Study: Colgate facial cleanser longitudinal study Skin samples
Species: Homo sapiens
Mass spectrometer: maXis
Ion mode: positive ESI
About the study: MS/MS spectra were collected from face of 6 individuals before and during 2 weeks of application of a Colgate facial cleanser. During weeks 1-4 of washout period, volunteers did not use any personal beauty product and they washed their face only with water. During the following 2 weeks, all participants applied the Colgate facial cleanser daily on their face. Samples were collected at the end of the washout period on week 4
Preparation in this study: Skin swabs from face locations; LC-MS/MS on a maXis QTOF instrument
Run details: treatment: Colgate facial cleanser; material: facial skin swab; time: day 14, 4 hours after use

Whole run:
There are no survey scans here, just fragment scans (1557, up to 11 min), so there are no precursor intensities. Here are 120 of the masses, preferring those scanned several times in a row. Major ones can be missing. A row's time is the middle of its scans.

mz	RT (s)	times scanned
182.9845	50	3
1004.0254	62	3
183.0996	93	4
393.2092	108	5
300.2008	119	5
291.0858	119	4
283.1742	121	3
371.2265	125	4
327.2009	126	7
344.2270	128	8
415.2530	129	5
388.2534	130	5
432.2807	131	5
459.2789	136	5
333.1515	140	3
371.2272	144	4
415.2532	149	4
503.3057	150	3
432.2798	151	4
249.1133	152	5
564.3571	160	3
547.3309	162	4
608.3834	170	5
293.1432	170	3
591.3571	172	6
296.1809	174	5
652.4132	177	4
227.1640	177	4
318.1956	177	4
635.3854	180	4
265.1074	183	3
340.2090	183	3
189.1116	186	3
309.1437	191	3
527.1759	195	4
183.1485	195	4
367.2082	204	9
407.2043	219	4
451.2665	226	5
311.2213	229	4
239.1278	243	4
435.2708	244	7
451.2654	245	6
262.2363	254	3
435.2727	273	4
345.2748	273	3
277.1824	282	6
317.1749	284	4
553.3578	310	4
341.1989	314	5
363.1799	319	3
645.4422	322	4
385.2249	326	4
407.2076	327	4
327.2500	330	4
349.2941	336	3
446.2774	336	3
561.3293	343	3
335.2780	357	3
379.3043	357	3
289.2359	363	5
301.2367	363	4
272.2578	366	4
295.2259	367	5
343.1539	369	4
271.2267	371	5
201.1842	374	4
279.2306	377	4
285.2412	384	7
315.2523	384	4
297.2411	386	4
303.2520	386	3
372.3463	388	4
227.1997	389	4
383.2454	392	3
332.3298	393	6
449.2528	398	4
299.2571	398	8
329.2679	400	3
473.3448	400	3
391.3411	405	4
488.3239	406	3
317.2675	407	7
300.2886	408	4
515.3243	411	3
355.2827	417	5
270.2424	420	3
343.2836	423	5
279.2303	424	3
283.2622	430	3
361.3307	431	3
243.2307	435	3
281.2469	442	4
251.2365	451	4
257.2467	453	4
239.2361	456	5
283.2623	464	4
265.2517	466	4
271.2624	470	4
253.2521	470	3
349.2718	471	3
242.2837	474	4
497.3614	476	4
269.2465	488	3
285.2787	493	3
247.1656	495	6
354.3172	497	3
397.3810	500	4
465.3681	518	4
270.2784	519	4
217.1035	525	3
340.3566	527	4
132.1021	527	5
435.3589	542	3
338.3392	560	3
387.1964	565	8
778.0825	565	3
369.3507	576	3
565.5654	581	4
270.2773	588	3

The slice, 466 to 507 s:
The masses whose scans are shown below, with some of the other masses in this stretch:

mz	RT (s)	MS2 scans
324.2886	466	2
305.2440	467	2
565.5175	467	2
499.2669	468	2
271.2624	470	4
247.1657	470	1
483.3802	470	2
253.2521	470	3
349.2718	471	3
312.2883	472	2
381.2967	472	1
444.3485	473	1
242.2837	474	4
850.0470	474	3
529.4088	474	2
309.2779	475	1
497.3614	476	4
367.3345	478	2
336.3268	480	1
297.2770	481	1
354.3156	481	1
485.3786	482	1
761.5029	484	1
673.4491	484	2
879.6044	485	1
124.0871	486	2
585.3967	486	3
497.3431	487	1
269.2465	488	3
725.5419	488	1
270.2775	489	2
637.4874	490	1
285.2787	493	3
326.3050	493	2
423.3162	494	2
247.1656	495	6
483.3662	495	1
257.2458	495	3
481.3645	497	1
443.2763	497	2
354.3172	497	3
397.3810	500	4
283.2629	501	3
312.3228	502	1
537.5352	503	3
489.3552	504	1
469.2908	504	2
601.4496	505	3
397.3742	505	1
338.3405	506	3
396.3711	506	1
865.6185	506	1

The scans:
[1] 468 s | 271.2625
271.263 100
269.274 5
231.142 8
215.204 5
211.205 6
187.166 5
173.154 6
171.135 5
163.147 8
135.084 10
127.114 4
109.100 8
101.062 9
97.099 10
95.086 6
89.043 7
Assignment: Ion formula probably C17H35O2+.

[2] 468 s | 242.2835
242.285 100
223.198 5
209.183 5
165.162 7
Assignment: Ion formula C16H36N+; adduct and structure open.

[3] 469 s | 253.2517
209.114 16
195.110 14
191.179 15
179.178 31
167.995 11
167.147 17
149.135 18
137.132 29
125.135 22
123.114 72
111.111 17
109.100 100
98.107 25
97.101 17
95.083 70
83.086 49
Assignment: Small ions: 137.132 C10H17+, 97.101 C7H13+, 83.086 C6H11+.

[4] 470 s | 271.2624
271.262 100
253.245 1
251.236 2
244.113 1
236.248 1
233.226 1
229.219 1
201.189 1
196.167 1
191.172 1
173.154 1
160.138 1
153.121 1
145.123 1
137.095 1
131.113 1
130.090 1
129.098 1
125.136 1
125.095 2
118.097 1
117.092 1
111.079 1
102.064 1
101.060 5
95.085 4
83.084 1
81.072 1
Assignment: Ion formula probably C17H35O2+.

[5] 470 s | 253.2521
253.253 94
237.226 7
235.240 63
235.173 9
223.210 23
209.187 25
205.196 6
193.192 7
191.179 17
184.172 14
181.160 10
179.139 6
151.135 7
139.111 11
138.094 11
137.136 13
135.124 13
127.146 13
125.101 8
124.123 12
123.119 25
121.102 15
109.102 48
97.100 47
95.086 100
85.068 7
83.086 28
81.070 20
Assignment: Ion C17H33O+, likely [M+H]+ of C17H32O; structure open. (p = 0.77).
Assigned peaks:
  253.253: C17H33O+ precursor
  205.196: C15H25+
  191.179: C14H23+
  181.160: C12H21O+ (loss of C5H12)
  139.111: C9H15O+
  121.102: C9H13+
  109.102: C8H13+
  97.100: C7H13+
  95.086: C7H11+
  83.086: C6H11+
  81.070: C6H9+

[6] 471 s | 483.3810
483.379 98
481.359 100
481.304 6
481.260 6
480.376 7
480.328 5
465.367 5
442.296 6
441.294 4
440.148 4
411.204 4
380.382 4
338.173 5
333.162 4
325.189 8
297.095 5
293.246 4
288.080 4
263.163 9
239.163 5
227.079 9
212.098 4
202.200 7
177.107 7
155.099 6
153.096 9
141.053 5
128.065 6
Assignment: Ion formula probably C30H52NaO3+. A better scan would help confirm this.

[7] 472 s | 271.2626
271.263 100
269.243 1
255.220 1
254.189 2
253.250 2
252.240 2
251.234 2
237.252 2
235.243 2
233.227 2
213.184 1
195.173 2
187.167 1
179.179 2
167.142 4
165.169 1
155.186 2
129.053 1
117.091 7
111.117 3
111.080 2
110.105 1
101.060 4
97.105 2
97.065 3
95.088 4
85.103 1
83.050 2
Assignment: Ion formula C17H35O2+; adduct and structure open.

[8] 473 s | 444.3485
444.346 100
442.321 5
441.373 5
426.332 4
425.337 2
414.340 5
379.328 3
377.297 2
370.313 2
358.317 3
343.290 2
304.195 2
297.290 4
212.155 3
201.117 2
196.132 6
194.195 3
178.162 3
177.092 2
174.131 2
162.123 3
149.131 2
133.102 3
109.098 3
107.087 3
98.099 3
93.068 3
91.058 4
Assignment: Ion formula probably C28H46NO3+. A better scan would help confirm this.

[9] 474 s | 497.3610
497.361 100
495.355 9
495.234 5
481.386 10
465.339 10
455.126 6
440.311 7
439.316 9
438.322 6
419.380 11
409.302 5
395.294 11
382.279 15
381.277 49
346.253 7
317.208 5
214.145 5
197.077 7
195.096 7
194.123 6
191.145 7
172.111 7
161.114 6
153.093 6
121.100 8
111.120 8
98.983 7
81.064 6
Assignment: Ion formula C30H50NaO4+; adduct and structure open. A better scan would help confirm this.

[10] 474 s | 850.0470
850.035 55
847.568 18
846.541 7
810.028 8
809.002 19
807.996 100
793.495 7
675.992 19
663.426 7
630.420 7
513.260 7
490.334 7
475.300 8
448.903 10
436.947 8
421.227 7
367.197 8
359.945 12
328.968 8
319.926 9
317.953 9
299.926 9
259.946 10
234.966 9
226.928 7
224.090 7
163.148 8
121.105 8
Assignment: Mass differences fit C3H6 to 807.996. Small ions: 163.148 C12H19+.

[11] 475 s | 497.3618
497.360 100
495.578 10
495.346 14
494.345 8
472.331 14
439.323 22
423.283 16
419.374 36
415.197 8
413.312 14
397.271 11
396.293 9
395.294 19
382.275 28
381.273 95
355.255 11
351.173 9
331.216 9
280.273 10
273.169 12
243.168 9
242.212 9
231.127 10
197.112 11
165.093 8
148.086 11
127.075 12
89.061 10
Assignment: Ion formula probably C30H50NaO4+. A better scan would help confirm this.

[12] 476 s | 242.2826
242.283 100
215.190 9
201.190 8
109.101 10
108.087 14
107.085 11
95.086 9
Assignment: Ion formula probably C16H36N+.

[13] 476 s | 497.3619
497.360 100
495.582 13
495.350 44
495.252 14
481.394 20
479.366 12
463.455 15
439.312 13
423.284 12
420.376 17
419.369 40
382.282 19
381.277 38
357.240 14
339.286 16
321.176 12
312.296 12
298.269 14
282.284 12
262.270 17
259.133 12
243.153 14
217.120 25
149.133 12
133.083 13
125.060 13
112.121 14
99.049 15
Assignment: Ion formula probably C30H50NaO4+. A better scan would help confirm this.

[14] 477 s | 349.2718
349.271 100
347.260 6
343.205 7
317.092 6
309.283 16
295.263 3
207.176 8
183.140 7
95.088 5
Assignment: Ion formula probably C22H37O3+. A better scan would help confirm this.

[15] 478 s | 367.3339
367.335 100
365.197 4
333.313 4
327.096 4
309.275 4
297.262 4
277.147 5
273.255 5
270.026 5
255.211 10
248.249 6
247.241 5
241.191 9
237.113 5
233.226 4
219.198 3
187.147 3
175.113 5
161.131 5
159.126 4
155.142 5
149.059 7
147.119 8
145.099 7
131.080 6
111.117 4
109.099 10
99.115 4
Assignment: Ion formula C27H43+; adduct and structure open. A better scan would help confirm this.

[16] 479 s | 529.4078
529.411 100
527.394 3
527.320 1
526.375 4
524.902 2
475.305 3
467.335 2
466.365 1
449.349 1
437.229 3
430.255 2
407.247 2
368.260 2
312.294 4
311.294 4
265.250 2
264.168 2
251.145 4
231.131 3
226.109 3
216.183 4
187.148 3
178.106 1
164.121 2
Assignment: Ion formula probably C28H58NaO7+. This ion alone may not settle the call.

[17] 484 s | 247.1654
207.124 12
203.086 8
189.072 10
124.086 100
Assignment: Ion formula C12H19N6+; adduct and structure open. A better scan would help confirm this. (p = 0.92).
Assigned peaks:
  124.086: C6H10N3+

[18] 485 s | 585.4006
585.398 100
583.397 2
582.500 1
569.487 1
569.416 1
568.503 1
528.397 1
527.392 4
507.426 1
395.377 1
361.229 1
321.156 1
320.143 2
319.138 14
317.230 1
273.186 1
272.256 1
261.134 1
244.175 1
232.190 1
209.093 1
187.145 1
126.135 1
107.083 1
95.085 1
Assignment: Ion C30H58NaO9+, likely [M+Na]+ of C30H58O9; structure open. A better scan would help confirm this. (p = 0.75).
Structure candidates for C30H58O9 [M+Na]+, most likely first:
  CCCCCCCCCCCCCCCCCC(=O)OCCOCCOCCOCCOCCOCC(=O)O: 49%
  something else: 51%
Assigned peaks:
  585.398: C30H58NaO9+ precursor
  321.156: C14H25O8+
  273.186: C18H25O2+
  261.134: C12H21O6+
  95.085: C7H11+

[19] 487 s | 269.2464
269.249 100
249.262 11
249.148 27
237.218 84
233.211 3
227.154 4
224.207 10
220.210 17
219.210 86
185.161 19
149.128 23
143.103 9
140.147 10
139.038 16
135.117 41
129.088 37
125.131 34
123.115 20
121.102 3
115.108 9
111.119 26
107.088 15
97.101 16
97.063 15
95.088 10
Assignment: Ion C17H33O2+, likely [M+H]+ of C17H32O2; structure open. Much of the strong signal is not assigned to this ion.

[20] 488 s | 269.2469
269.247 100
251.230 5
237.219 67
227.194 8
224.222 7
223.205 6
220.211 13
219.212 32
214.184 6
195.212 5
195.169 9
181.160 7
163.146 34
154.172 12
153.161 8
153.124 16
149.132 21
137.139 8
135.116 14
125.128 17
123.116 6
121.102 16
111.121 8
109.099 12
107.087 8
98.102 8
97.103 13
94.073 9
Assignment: Ion formula C17H33O2+; adduct and structure open. A better scan would help confirm this.

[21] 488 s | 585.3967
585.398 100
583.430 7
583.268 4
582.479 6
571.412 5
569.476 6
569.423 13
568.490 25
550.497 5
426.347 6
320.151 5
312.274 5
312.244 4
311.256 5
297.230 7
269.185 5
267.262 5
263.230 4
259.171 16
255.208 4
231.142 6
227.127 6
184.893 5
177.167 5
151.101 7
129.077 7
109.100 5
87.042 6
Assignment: Ion formula C30H58NaO9+; adduct and structure open. A better scan would help confirm this.

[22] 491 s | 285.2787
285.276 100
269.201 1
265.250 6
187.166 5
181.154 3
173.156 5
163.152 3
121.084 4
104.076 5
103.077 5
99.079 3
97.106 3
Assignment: Ion formula probably C18H37O2+.

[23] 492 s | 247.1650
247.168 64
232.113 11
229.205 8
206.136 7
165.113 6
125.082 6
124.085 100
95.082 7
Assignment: Ion formula probably C12H19N6+. A better scan would help confirm this. Much of the strong signal is not assigned to this ion.

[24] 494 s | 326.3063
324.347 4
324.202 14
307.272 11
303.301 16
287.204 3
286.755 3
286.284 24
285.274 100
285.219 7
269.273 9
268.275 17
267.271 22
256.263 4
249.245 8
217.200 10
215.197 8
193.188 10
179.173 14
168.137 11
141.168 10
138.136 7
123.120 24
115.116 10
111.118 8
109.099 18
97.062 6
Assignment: Ion formula probably C20H40NO2+. Much of the strong signal is not assigned to this ion.

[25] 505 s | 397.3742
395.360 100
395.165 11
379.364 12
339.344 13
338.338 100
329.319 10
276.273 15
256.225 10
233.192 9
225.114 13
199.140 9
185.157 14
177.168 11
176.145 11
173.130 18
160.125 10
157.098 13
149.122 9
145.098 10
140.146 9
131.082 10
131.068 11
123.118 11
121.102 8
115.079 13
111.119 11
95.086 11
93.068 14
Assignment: Mass differences fit H2O to 379.364. Small ions: 123.118 C9H15+, 121.102 C9H13+, 95.086 C7H11+.

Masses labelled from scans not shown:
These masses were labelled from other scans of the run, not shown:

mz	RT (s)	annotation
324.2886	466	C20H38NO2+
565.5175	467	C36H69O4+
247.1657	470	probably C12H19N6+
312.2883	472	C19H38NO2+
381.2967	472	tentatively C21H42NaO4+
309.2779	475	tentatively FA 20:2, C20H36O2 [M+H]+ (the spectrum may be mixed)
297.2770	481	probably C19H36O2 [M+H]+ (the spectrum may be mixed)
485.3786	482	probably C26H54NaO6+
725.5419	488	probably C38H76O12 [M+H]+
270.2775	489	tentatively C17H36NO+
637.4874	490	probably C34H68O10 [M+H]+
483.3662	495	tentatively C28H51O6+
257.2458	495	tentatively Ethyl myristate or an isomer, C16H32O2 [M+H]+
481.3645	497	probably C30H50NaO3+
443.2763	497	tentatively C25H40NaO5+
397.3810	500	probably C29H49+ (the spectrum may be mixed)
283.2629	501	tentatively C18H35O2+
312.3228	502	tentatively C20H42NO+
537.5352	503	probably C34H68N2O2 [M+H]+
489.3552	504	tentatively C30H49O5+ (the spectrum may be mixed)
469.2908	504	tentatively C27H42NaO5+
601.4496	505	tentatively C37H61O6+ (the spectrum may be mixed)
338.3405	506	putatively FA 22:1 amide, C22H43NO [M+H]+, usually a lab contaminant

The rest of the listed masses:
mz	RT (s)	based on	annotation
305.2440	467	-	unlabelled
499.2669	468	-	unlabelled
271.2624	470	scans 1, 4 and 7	tentatively C17H35O2+
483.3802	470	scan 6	tentatively C30H52NaO3+
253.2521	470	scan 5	probably C17H32O [M+H]+
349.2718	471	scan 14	tentatively C22H37O3+
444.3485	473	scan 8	tentatively C28H46NO3+
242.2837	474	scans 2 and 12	probably C16H36N+
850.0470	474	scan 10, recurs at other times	unlabelled (perhaps background, or a peak's tail)
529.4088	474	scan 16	tentatively C28H58NaO7+
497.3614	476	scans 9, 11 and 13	probably C30H50NaO4+
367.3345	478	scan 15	probably C27H43+
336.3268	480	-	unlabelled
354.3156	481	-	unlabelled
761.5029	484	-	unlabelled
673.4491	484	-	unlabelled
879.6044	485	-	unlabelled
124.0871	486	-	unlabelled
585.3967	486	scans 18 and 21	probably C30H58O9 [M+Na]+
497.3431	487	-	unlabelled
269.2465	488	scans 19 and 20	probably C17H32O2 [M+H]+ (the spectrum may be mixed)
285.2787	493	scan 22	tentatively C18H37O2+
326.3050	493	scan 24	tentatively C20H40NO2+ (the spectrum may be mixed)
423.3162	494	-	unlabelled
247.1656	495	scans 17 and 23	probably C12H19N6+
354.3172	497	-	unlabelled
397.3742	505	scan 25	unlabelled
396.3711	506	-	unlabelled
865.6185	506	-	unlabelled